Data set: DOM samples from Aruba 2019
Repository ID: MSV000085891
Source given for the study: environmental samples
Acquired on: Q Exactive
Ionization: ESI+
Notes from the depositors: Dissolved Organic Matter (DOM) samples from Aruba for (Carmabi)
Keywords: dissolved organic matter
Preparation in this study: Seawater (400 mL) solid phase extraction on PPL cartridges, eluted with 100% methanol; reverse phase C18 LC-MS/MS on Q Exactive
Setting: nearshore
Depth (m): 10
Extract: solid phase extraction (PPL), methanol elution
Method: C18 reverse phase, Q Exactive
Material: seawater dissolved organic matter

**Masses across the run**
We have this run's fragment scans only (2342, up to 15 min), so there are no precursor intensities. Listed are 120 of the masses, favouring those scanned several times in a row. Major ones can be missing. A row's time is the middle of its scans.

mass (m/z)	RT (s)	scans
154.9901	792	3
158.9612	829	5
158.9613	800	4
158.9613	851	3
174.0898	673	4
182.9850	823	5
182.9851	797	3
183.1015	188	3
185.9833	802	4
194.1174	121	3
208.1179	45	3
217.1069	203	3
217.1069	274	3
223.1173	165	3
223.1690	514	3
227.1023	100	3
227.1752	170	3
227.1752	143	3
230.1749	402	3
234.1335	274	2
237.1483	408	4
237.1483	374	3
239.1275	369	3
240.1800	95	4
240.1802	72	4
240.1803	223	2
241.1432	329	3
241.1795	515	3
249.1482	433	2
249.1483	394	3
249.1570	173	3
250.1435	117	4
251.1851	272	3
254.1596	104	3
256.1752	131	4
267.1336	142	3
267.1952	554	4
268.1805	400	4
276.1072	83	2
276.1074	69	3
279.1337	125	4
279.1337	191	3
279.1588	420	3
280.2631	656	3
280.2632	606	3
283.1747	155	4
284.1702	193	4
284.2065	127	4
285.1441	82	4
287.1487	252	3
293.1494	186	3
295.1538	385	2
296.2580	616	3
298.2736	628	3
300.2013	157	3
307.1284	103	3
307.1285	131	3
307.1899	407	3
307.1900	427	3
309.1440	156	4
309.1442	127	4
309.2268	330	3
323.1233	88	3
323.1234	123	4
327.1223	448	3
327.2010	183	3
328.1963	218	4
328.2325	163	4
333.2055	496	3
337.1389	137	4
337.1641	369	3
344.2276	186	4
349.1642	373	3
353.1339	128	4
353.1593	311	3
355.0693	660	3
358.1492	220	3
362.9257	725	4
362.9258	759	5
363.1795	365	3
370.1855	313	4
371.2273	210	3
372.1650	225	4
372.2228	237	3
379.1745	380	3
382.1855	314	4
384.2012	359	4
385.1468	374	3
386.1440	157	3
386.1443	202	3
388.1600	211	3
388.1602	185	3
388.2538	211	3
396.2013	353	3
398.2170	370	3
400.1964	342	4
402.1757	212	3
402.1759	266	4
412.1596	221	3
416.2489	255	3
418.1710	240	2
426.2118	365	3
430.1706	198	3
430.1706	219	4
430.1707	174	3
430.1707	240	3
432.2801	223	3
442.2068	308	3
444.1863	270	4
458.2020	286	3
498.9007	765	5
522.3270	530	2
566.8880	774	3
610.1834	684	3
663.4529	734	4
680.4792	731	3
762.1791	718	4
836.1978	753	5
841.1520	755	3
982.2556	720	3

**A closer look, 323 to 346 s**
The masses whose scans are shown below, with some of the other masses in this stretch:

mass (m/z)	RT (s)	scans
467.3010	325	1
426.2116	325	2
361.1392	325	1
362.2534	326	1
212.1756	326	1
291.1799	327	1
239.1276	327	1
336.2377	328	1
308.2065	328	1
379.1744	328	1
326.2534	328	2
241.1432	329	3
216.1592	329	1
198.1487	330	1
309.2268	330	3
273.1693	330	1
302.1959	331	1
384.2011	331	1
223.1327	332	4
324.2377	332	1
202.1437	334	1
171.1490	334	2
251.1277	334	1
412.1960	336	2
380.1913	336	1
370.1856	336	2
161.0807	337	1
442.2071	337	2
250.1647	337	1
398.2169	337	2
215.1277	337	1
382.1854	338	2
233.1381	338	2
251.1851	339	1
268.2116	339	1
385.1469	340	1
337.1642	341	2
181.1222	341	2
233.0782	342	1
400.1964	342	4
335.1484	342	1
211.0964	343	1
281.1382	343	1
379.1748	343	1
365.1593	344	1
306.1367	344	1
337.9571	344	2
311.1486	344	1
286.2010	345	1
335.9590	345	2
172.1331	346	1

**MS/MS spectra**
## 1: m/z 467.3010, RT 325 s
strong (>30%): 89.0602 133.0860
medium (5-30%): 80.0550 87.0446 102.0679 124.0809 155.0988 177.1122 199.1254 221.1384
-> Formula candidates: C26H43O7+ 0.12. Fragments with one fitting formula: 133.0860 C6H13O3+, 89.0602 C4H9O2+, 87.0446 C4H7O2+. Often a marker: 133.0860 (polyethylene glycol unit), 89.0602 (polyethylene glycol unit); isomers are possible.

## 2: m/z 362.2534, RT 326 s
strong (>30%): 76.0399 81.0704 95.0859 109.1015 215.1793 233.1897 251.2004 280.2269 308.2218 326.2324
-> Ion C18H36NO6+, likely [M+H]+ of C18H35NO6; structure open. Class: Carboxylic acids and derivatives.
Candidates for C18H35NO6 [M+H]+, with the chance of each: O=C(O)CNC(=O)CCCCCCCC(O)C(O)CCCCCCO (in silico): 16% | other: 84%
Peak formulas, by exact mass: 326.2324 = C18H32NO4+ | 308.2218 = C18H30NO3+ | 280.2269 = C17H30NO2+ | 251.2004 = C16H27O2+ | 233.1897 = C16H25O+ | 215.1793 = C16H23+ | 109.1015 = C8H13+ | 95.0859 = C7H11+ | 81.0704 = C6H9+ | 76.0399 = C2H6NO2+

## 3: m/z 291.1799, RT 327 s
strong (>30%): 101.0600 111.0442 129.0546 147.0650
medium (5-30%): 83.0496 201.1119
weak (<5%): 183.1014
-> Ion C14H27O6+, likely [M+H]+ of C14H26O6; structure open. Class: Fatty Acyls.
Peak formulas, by exact mass: 201.1119 = C10H17O4+ | 147.0650 = C6H11O4+ | 129.0546 = C6H9O3+ | 111.0442 = C6H7O2+ | 101.0600 = C5H9O2+ | 83.0496 = C5H7O+

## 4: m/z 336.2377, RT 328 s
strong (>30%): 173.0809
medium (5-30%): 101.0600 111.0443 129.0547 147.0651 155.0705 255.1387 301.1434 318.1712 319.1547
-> Ion C16H34NO6+, likely [M+NH4]+ of C16H30O6; structure open.
Peak formulas, by exact mass: 173.0809 = C8H13O4+ | 155.0705 = C8H11O3+ | 147.0651 = C6H11O4+ | 129.0547 = C6H9O3+ | 111.0443 = C6H7O2+ | 101.0600 = C5H9O2+

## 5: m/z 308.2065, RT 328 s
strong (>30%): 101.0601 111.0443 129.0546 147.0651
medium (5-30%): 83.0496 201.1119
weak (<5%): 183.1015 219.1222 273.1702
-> Comes out with scan 3, and the two masses fit one molecule, C14H26O6, as [M+H]+ there and [M+NH4]+ here. The ion is then C14H30NO6+.
Peak formulas, by exact mass: 147.0651 = C6H11O4+ | 129.0546 = C6H9O3+ | 111.0443 = C6H7O2+ | 101.0601 = C5H9O2+ | 83.0496 = C5H7O+

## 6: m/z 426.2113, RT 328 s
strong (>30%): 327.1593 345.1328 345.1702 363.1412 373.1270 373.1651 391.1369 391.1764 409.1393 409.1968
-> Ion C21H32NO8+, likely [M+NH4]+ of C21H28O8; structure open.
Peak formulas, by exact mass: 391.1764 = C21H27O7+ | 373.1651 = C21H25O6+ | 345.1702 = C20H25O5+ | 345.1328 = C19H21O6+ | 327.1593 = C20H23O4+

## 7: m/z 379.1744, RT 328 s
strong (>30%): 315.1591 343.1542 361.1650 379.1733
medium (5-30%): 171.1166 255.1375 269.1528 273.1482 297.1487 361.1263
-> Ion C20H27O7+, likely [M+H]+ of C20H26O7; structure open.
Peak formulas, by exact mass: 379.1733 = C20H27O7+ (precursor) | 361.1650 = C20H25O6+ | 343.1542 = C20H23O5+ | 315.1591 = C19H23O4+ | 297.1487 = C19H21O3+ | 273.1482 = C17H21O3+ | 255.1375 = C17H19O2+ | 171.1166 = C13H15+

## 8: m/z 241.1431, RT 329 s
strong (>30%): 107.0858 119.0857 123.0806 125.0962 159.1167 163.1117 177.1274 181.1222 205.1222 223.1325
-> Composition C13H21O4+; not identified further.
Peak formulas, by exact mass: 223.1325 = C13H19O3+ | 205.1222 = C13H17O2+ | 181.1222 = C11H17O2+ | 177.1274 = C12H17O+ | 163.1117 = C11H15O+ | 159.1167 = C12H15+ | 125.0962 = C8H13O+ | 123.0806 = C8H11O+ | 119.0857 = C9H11+ | 107.0858 = C8H11+

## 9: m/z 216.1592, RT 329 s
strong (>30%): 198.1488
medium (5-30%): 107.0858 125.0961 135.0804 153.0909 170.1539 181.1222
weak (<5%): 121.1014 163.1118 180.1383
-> Ion C11H22NO3+, likely [M+H]+ of C11H21NO3; structure open.
Candidates for C11H21NO3 [M+H]+, with the chance of each: CN(C)C(=O)CCCCCCCC(=O)O (in silico): 19% | other: 81%
Peak formulas, by exact mass: 198.1488 = C11H20NO2+ | 181.1222 = C11H17O2+ | 170.1539 = C10H20NO+ | 153.0909 = C9H13O2+ | 135.0804 = C9H11O+ | 125.0961 = C8H13O+ | 107.0858 = C8H11+

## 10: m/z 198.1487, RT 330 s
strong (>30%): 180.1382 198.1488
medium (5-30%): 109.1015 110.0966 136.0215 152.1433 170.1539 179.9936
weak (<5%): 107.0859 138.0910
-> Comes out with scan 9, and together they fit one molecule, C11H21NO3, as [M+H]+ there and [M+H-H2O]+ here. So this ion is probably C11H20NO2+.
Peak formulas, by exact mass: 198.1488 = C11H20NO2+ (precursor) | 180.1382 = C11H18NO+ | 170.1539 = C10H20NO+ | 152.1433 = C10H18N+ | 138.0910 = C8H12NO+ | 110.0966 = C7H12N+ | 109.1015 = C8H13+ | 107.0859 = C8H11+

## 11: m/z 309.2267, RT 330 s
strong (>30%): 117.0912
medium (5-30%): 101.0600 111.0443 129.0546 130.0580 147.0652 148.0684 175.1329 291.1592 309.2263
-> Ion C15H33O6+, likely [M+H]+ of C15H32O6; structure open.
Peak formulas, by exact mass: 309.2263 = C15H33O6+ (precursor) | 175.1329 = C9H19O3+ | 147.0652 = C6H11O4+ | 129.0546 = C6H9O3+ | 117.0912 = C6H13O2+ | 111.0443 = C6H7O2+ | 101.0600 = C5H9O2+

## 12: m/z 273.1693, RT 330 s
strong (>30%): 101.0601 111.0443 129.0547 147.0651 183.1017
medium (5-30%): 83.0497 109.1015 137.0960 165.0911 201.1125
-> Composition C14H25O5+; not identified further.
Peak formulas, by exact mass: 201.1125 = C10H17O4+ | 183.1017 = C10H15O3+ | 147.0651 = C6H11O4+ | 137.0960 = C9H13O+ | 129.0547 = C6H9O3+ | 111.0443 = C6H7O2+ | 109.1015 = C8H13+ | 101.0601 = C5H9O2+ | 83.0497 = C5H7O+

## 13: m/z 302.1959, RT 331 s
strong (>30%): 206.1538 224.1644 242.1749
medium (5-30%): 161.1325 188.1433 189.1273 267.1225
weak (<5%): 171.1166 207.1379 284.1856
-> Composition C15H28NO5+; not identified further.
Peak formulas, by exact mass: 284.1856 = C15H26NO4+ | 242.1749 = C13H24NO3+ | 224.1644 = C13H22NO2+ | 206.1538 = C13H20NO+ | 189.1273 = C13H17O+ | 188.1433 = C13H18N+ | 171.1166 = C13H15+ | 161.1325 = C12H17+

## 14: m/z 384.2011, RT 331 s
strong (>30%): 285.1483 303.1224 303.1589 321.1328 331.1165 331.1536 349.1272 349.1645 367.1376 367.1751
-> Ion C19H30NO7+, likely [M+NH4]+ of C19H26O7; structure open.
Peak formulas, by exact mass: 367.1751 = C19H27O7+ | 349.1645 = C19H25O6+ | 331.1536 = C19H23O5+ | 321.1328 = C17H21O6+ | 303.1589 = C18H23O4+ | 303.1224 = C17H19O5+ | 285.1483 = C18H21O3+

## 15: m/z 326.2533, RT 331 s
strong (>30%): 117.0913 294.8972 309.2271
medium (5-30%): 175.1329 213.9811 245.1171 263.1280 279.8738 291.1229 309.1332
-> Comes out with scan 11, and the two masses fit one molecule, C15H32O6, as [M+H]+ there and [M+NH4]+ here. So this ion is probably C15H36NO6+.
Peak formulas, by exact mass: 309.2271 = C15H33O6+ | 175.1329 = C9H19O3+ | 117.0913 = C6H13O2+

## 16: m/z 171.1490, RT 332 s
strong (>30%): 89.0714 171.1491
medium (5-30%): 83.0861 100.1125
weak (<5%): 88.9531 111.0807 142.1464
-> Ion C9H19N2O+, likely [M+H]+ of C9H18N2O; structure open.
Candidates for C9H18N2O [M+H]+, with the chance of each: 2-amino-N-cyclohexylpropanamide, CC(N)C(=O)NC1CCCCC1: 8% | 2-(methylamino)-N-(1-methylcyclopentyl)acetamide, CNCC(=O)NC1(C)CCCC1: 4% | 1-Cyclohexyl-3-ethylurea, CCNC(=O)NC1CCCCC1: 4% | other: 84%
Peak formulas, by exact mass: 171.1491 = C9H19N2O+ (precursor) | 100.1125 = C6H14N+ | 89.0714 = C3H9N2O+ | 83.0861 = C6H11+

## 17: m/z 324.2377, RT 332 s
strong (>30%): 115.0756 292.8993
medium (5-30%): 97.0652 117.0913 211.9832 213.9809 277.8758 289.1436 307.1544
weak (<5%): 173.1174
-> Ion formula probably C15H34NO6+. This spectrum alone may not be enough to confirm it.
Peak formulas, by exact mass: 117.0913 = C6H13O2+ | 115.0756 = C6H11O2+ | 97.0652 = C6H9O+

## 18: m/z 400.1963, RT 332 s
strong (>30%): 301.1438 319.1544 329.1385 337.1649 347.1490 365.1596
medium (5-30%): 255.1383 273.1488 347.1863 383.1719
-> Ion C19H30NO8+, likely [M+NH4]+ of C19H26O8; structure open.
Peak formulas, by exact mass: 365.1596 = C19H25O7+ | 347.1490 = C19H23O6+ | 337.1649 = C18H25O6+ | 329.1385 = C19H21O5+ | 319.1544 = C18H23O5+ | 301.1438 = C18H21O4+ | 273.1488 = C17H21O3+ | 255.1383 = C17H19O2+

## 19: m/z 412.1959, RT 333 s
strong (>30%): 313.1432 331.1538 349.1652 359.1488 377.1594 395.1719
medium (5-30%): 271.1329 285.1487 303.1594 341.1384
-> Ion C20H30NO8+, likely [M+NH4]+ of C20H26O8; structure open.
Peak formulas, by exact mass: 377.1594 = C20H25O7+ | 359.1488 = C20H23O6+ | 349.1652 = C19H25O6+ | 341.1384 = C20H21O5+ | 331.1538 = C19H23O5+ | 313.1432 = C19H21O4+ | 303.1594 = C18H23O4+ | 285.1487 = C18H21O3+ | 271.1329 = C17H19O3+

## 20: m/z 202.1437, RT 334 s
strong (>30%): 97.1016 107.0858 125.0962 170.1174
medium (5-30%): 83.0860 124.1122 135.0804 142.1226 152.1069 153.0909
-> Composition C10H20NO3+; not identified further. Class: Fatty Acyls.
Peak formulas, by exact mass: 170.1174 = C9H16NO2+ | 153.0909 = C9H13O2+ | 152.1069 = C9H14NO+ | 142.1226 = C8H16NO+ | 135.0804 = C9H11O+ | 125.0962 = C8H13O+ | 124.1122 = C8H14N+ | 107.0858 = C8H11+ | 97.1016 = C7H13+ | 83.0860 = C6H11+

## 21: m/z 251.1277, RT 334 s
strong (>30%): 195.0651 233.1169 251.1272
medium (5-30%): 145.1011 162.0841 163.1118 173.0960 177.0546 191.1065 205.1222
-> Ion C14H19O4+, likely [M+H]+ of C14H18O4; structure open.
Peak formulas, by exact mass: 251.1272 = C14H19O4+ (precursor) | 233.1169 = C14H17O3+ | 205.1222 = C13H17O2+ | 195.0651 = C10H11O4+ | 191.1065 = C12H15O2+ | 177.0546 = C10H9O3+ | 173.0960 = C12H13O+ | 163.1118 = C11H15O+ | 145.1011 = C11H13+

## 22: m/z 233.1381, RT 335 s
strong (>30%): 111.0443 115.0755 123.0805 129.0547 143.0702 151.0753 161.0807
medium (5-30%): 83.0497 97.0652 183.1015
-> Ion C11H21O5+, likely [M+H]+ of C11H20O5; structure open. Class: Hydroxy acids and derivatives.
Candidates for C11H20O5 [M+H]+, with the chance of each: 6-O-(4-hydroxybutyl) 1-O-methyl hexanedioate, COC(=O)CCCCC(=O)OCCCCO: 15% | 7-(4-hydroxybutoxy)-7-oxoheptanoic acid, O=C(O)CCCCCC(=O)OCCCCO: 9% | 7-(3-hydroxybutoxy)-7-oxoheptanoic acid, CC(O)CCOC(=O)CCCCCC(=O)O: 4% | other: 72%
Peak formulas, by exact mass: 183.1015 = C10H15O3+ | 161.0807 = C7H13O4+ | 151.0753 = C9H11O2+ | 143.0702 = C7H11O3+ | 129.0547 = C6H9O3+ | 123.0805 = C8H11O+ | 115.0755 = C6H11O2+ | 111.0443 = C6H7O2+ | 97.0652 = C6H9O+ | 83.0497 = C5H7O+

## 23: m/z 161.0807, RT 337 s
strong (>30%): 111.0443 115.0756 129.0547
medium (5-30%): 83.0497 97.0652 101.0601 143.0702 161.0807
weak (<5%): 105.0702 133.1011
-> Composition C7H13O4+; not identified further.
Peak formulas, by exact mass: 161.0807 = C7H13O4+ (precursor) | 143.0702 = C7H11O3+ | 129.0547 = C6H9O3+ | 115.0756 = C6H11O2+ | 111.0443 = C6H7O2+ | 101.0601 = C5H9O2+ | 97.0652 = C6H9O+ | 83.0497 = C5H7O+

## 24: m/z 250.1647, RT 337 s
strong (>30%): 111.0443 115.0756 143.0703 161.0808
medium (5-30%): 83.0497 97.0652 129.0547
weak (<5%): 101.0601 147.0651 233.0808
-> Comes out with scan 22, and the two masses fit one molecule, C11H20O5, as [M+H]+ there and [M+NH4]+ here. That would make the ion C11H24NO5+.
Candidates for C11H20O5 [M+NH4]+, with the chance of each: 7-(4-hydroxybutoxy)-7-oxoheptanoic acid, O=C(O)CCCCCC(=O)OCCCCO: 11% | 6-O-(4-hydroxybutyl) 1-O-methyl hexanedioate, COC(=O)CCCCC(=O)OCCCCO: 8% | other: 81%
Peak formulas, by exact mass: 161.0808 = C7H13O4+ | 129.0547 = C6H9O3+ | 115.0756 = C6H11O2+ | 111.0443 = C6H7O2+ | 97.0652 = C6H9O+ | 83.0497 = C5H7O+

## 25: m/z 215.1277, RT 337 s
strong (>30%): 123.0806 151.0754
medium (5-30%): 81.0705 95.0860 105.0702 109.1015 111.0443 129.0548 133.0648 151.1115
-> Ion C11H19O4+, likely [M+H]+ of C11H18O4; structure open.
Candidates for C11H18O4 [M+H]+, with the chance of each: COC(=O)CCC=CCCCC(=O)OC (in silico): 11% | dimethyl 2-(4-methylpent-4-enyl)propanedioate, C=C(C)CCCC(C(=O)OC)C(=O)OC: 9% | dimethyl (Z)-3-methyloct-2-enedioate, COC(=O)C=C(C)CCCCC(=O)OC: 4% | other: 76%
Peak formulas, by exact mass: 151.1115 = C10H15O+ | 151.0754 = C9H11O2+ | 133.0648 = C9H9O+ | 129.0548 = C6H9O3+ | 123.0806 = C8H11O+ | 111.0443 = C6H7O2+ | 109.1015 = C8H13+ | 105.0702 = C8H9+ | 95.0860 = C7H11+ | 81.0705 = C6H9+

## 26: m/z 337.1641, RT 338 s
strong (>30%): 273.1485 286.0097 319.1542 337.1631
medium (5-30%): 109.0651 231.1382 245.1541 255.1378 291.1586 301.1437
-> Ion C18H25O6+, likely [M+H]+ of C18H24O6; structure open.
Peak formulas, by exact mass: 337.1631 = C18H25O6+ (precursor) | 319.1542 = C18H23O5+ | 301.1437 = C18H21O4+ | 291.1586 = C17H23O4+ | 273.1485 = C17H21O3+ | 255.1378 = C17H19O2+ | 245.1541 = C16H21O2+ | 231.1382 = C15H19O2+ | 109.0651 = C7H9O+

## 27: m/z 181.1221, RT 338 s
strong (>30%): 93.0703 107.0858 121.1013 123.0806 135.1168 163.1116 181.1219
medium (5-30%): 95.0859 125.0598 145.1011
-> Composition C11H17O2+; not identified further.
Peak formulas, by exact mass: 181.1219 = C11H17O2+ (precursor) | 163.1116 = C11H15O+ | 145.1011 = C11H13+ | 135.1168 = C10H15+ | 125.0598 = C7H9O2+ | 123.0806 = C8H11O+ | 121.1013 = C9H13+ | 107.0858 = C8H11+ | 95.0859 = C7H11+ | 93.0703 = C7H9+

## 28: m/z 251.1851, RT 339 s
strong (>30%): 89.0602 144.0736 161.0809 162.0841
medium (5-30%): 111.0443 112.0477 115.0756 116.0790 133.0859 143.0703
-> [M+H]+ of C12H26O5; best candidate, uncertain: Tetraethyleneglycol monobutyl ether, CCCCOCCOCCOCCOCCO. Class: Organooxygen compounds.
Candidates for C12H26O5 [M+H]+, with the chance of each: Tetraethyleneglycol monobutyl ether, CCCCOCCOCCOCCOCCO: 51% | other: 49%
Peak formulas, by exact mass: 133.0859 = C6H13O3+ | 115.0756 = C6H11O2+ | 111.0443 = C6H7O2+ | 89.0602 = C4H9O2+

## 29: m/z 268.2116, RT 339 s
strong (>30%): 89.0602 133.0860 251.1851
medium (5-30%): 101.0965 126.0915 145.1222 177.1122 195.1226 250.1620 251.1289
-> Appears at about the same time as scan 28, and together they fit one molecule, C12H26O5, as [M+H]+ there and [M+NH4]+ here. Tetraethyleneglycol monobutyl ether, CCCCOCCOCCOCCOCCO; C12H26O5, [M+NH4]+. No standard was run. Class: Organooxygen compounds.
Candidates for C12H26O5 [M+NH4]+, with the chance of each: Tetraethyleneglycol monobutyl ether, CCCCOCCOCCOCCOCCO: 90% | other: 10%
Peak formulas, by exact mass: 251.1851 = C12H27O5+ | 195.1226 = C8H19O5+ | 145.1222 = C8H17O2+ | 133.0860 = C6H13O3+ | 101.0965 = C6H13O+ | 89.0602 = C4H9O2+

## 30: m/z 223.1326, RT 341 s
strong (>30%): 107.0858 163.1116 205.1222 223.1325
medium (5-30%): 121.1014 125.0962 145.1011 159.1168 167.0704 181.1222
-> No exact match. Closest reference: 2-(6-hydroxy-6-methyloctyl)-2H-furan-5-one, CCC(C)(O)CCCCCC1C=CC(=O)O1 ([M+H-H2O]+ 209.1536), shifted by +13.9793 (+O -H2). Ion formula C13H19O3+. The scaffold is a hypothesis.
Peak formulas, by exact mass: 223.1325 = C13H19O3+ (precursor) | 205.1222 = C13H17O2+ | 167.0704 = C9H11O3+ | 163.1116 = C11H15O+ | 145.1011 = C11H13+ | 125.0962 = C8H13O+ | 121.1014 = C9H13+ | 107.0858 = C8H11+

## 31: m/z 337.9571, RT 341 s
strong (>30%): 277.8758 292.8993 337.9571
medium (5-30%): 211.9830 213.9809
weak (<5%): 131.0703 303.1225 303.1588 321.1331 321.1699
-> Formula candidates: C14H10BrClNO2+ 0.91. Top candidate: [M+H]+ of C14H9BrClNO2. Precursor loses C2H7N to 292.8993.

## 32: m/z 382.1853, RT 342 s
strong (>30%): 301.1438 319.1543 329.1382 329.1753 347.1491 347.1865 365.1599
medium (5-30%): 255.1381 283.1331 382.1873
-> Composition C19H28NO7+; not identified further.
Peak formulas, by exact mass: 382.1873 = C19H28NO7+ (precursor) | 365.1599 = C19H25O7+ | 347.1491 = C19H23O6+ | 329.1382 = C19H21O5+ | 319.1543 = C18H23O5+ | 301.1438 = C18H21O4+ | 283.1331 = C18H19O3+ | 255.1381 = C17H19O2+

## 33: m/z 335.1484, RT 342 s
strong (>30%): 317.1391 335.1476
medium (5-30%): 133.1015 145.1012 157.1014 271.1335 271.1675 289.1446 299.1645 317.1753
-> Composition C18H23O6+; not identified further.
Peak formulas, by exact mass: 335.1476 = C18H23O6+ (precursor) | 317.1391 = C18H21O5+ | 289.1446 = C17H21O4+ | 271.1335 = C17H19O3+ | 157.1014 = C12H13+ | 145.1012 = C11H13+ | 133.1015 = C10H13+

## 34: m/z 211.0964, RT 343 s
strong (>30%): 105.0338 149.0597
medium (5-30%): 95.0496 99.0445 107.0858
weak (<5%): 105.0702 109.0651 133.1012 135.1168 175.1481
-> Ion C11H15O4+, likely [M+H]+ of C11H14O4; structure open. Class: Benzene and substituted derivatives.
Candidates for C11H14O4 [M+H]+, with the chance of each: 2-(2-Hydroxyethoxy)ethyl benzoate, O=C(OCCOCCO)c1ccccc1: 37% | other: 63%
Peak formulas, by exact mass: 149.0597 = C9H9O2+ | 107.0858 = C8H11+ | 105.0702 = C8H9+ | 105.0338 = C7H5O+ | 99.0445 = C5H7O2+ | 95.0496 = C6H7O+

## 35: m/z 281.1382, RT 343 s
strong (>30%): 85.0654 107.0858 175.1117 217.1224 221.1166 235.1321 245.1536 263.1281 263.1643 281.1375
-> Composition C15H21O5+; not identified further.
Peak formulas, by exact mass: 281.1375 = C15H21O5+ (precursor) | 263.1281 = C15H19O4+ | 235.1321 = C14H19O3+ | 221.1166 = C13H17O3+ | 217.1224 = C14H17O2+ | 175.1117 = C12H15O+ | 107.0858 = C8H11+ | 85.0654 = C5H9O+

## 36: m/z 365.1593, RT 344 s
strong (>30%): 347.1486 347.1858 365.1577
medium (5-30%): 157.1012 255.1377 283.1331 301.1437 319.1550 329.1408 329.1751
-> Elutes with scan 18, and together they fit one molecule, C19H26O8, as [M+NH4]+ there and [M+H-H2O]+ here. So this ion is probably C19H25O7+.
Peak formulas, by exact mass: 365.1577 = C19H25O7+ (precursor) | 347.1486 = C19H23O6+ | 319.1550 = C18H23O5+ | 301.1437 = C18H21O4+ | 283.1331 = C18H19O3+ | 255.1377 = C17H19O2+ | 157.1012 = C12H13+

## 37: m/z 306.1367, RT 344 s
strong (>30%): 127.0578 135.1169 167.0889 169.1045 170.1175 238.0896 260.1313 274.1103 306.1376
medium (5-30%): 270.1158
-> Ion C13H24NO5S+, likely [M+H]+ of C13H23NO5S; structure open.
Peak formulas, by exact mass: 306.1376 = C13H24NO5S+ (precursor) | 274.1103 = C12H20NO4S+ | 270.1158 = C13H20NO3S+ | 260.1313 = C12H22NO3S+ | 238.0896 = C12H16NO2S+ | 170.1175 = C9H16NO2+ | 169.1045 = C10H17S+ | 167.0889 = C10H15S+ | 135.1169 = C10H15+ | 127.0578 = C7H11S+

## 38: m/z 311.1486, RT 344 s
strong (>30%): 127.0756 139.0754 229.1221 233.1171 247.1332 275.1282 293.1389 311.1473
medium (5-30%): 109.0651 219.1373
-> Ion C16H23O6+, likely [M+H]+ of C16H22O6; structure open.
Peak formulas, by exact mass: 311.1473 = C16H23O6+ (precursor) | 293.1389 = C16H21O5+ | 275.1282 = C16H19O4+ | 247.1332 = C15H19O3+ | 233.1171 = C14H17O3+ | 229.1221 = C15H17O2+ | 219.1373 = C14H19O2+ | 139.0754 = C8H11O2+ | 127.0756 = C7H11O2+ | 109.0651 = C7H9O+

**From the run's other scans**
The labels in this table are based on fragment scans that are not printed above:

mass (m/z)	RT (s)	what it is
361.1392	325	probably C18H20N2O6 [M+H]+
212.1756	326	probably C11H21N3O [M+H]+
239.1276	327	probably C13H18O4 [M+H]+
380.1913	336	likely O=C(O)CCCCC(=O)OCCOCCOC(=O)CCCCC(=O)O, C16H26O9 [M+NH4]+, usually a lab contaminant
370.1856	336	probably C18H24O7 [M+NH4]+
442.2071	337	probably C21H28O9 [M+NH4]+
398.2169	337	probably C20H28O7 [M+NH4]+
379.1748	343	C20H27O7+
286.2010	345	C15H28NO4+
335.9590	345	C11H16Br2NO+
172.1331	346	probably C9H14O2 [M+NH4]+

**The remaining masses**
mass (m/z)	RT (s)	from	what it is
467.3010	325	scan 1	unassigned
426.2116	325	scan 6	probably C21H28O8 [M+NH4]+
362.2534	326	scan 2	probably C18H35NO6 [M+H]+
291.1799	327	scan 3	probably C14H26O6 [M+H]+
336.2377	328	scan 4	probably C16H30O6 [M+NH4]+
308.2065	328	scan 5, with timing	probably [M+NH4]+ of the molecule that gives 291.1799 (C14H26O6)
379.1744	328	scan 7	probably C20H26O7 [M+H]+
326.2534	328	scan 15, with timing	probably [M+NH4]+ of the molecule that gives 309.2268 (C15H32O6)
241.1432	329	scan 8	C13H21O4+
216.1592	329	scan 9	probably C11H21NO3 [M+H]+
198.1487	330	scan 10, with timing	probably [M+H-H2O]+ of the molecule that gives 216.1592 (C11H21NO3)
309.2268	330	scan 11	probably C15H32O6 [M+H]+
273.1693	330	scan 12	C14H25O5+
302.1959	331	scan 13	C15H28NO5+
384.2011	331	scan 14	probably C19H26O7 [M+NH4]+
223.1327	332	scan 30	C13H19O3+
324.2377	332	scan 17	tentatively C15H34NO6+
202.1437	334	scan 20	C10H20NO3+
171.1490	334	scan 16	probably C9H18N2O [M+H]+
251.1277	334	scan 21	probably C14H18O4 [M+H]+
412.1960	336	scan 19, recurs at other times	probably C20H26O8 [M+NH4]+ (perhaps background, or a peak's tail)
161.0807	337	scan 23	C7H13O4+
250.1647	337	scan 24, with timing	probably [M+NH4]+ of the molecule that gives 233.1381 (C11H20O5)
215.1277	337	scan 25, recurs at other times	probably C11H18O4 [M+H]+ (perhaps background, or a peak's tail)
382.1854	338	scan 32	C19H28NO7+
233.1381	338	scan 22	probably C11H20O5 [M+H]+
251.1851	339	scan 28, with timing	probably [M+H]+ of the molecule that gives 268.2116 (Tetraethyleneglycol monobutyl ether), usually a lab contaminant
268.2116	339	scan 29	Tetraethyleneglycol monobutyl ether, C12H26O5 [M+NH4]+, usually a lab contaminant
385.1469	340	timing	probably [M+Na]+ of the molecule that gives 380.1913 (likely O=C(O)CCCCC(=O)OCCOCCOC(=O)CCCCC(=O)O), usually a lab contaminant
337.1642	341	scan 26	probably C18H24O6 [M+H]+
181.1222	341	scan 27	C11H17O2+
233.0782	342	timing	probably [M+Na]+ of the molecule that gives 211.0964 (C11H14O4)
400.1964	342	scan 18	probably C19H26O8 [M+NH4]+
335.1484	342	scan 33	C18H23O6+
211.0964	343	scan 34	probably C11H14O4 [M+H]+
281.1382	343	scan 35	C15H21O5+
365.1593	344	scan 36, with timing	probably [M+H-H2O]+ of the molecule that gives 400.1964 (C19H26O8)
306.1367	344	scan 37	probably C13H23NO5S [M+H]+
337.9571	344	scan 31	unassigned
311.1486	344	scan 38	probably C16H22O6 [M+H]+

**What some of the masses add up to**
- At 327 s, 2 masses probably come from one molecule, C14H26O6: 291.1799 [M+H]+ and 308.2065 [M+NH4]+.
- At 329 s, 2 masses probably come from one molecule, C11H21NO3: 216.1592 [M+H]+ and 198.1487 [M+H-H2O]+.
- At 330 s, 2 masses probably come from one molecule, C15H32O6: 309.2268 [M+H]+ and 326.2534 [M+NH4]+.
- At 336 s, 2 masses probably come from one molecule, likely O=C(O)CCCCC(=O)OCCOCCOC(=O)CCCCC(=O)O (C16H26O9), usually a lab contaminant: 380.1913 [M+NH4]+ and 385.1469 [M+Na]+.
- At 338 s, 2 masses probably come from one molecule, C11H20O5: 233.1381 [M+H]+ and 250.1647 [M+NH4]+.
- At 339 s, 2 masses probably come from one molecule, Tetraethyleneglycol monobutyl ether (C12H26O5), usually a lab contaminant: 268.2116 [M+NH4]+ and 251.1851 [M+H]+.
- At 342 s, 2 masses probably come from one molecule, C19H26O8: 400.1964 [M+NH4]+ and 365.1593 [M+H-H2O]+.
- At 343 s, 2 masses probably come from one molecule, C11H14O4: 211.0964 [M+H]+ and 233.0782 [M+Na]+.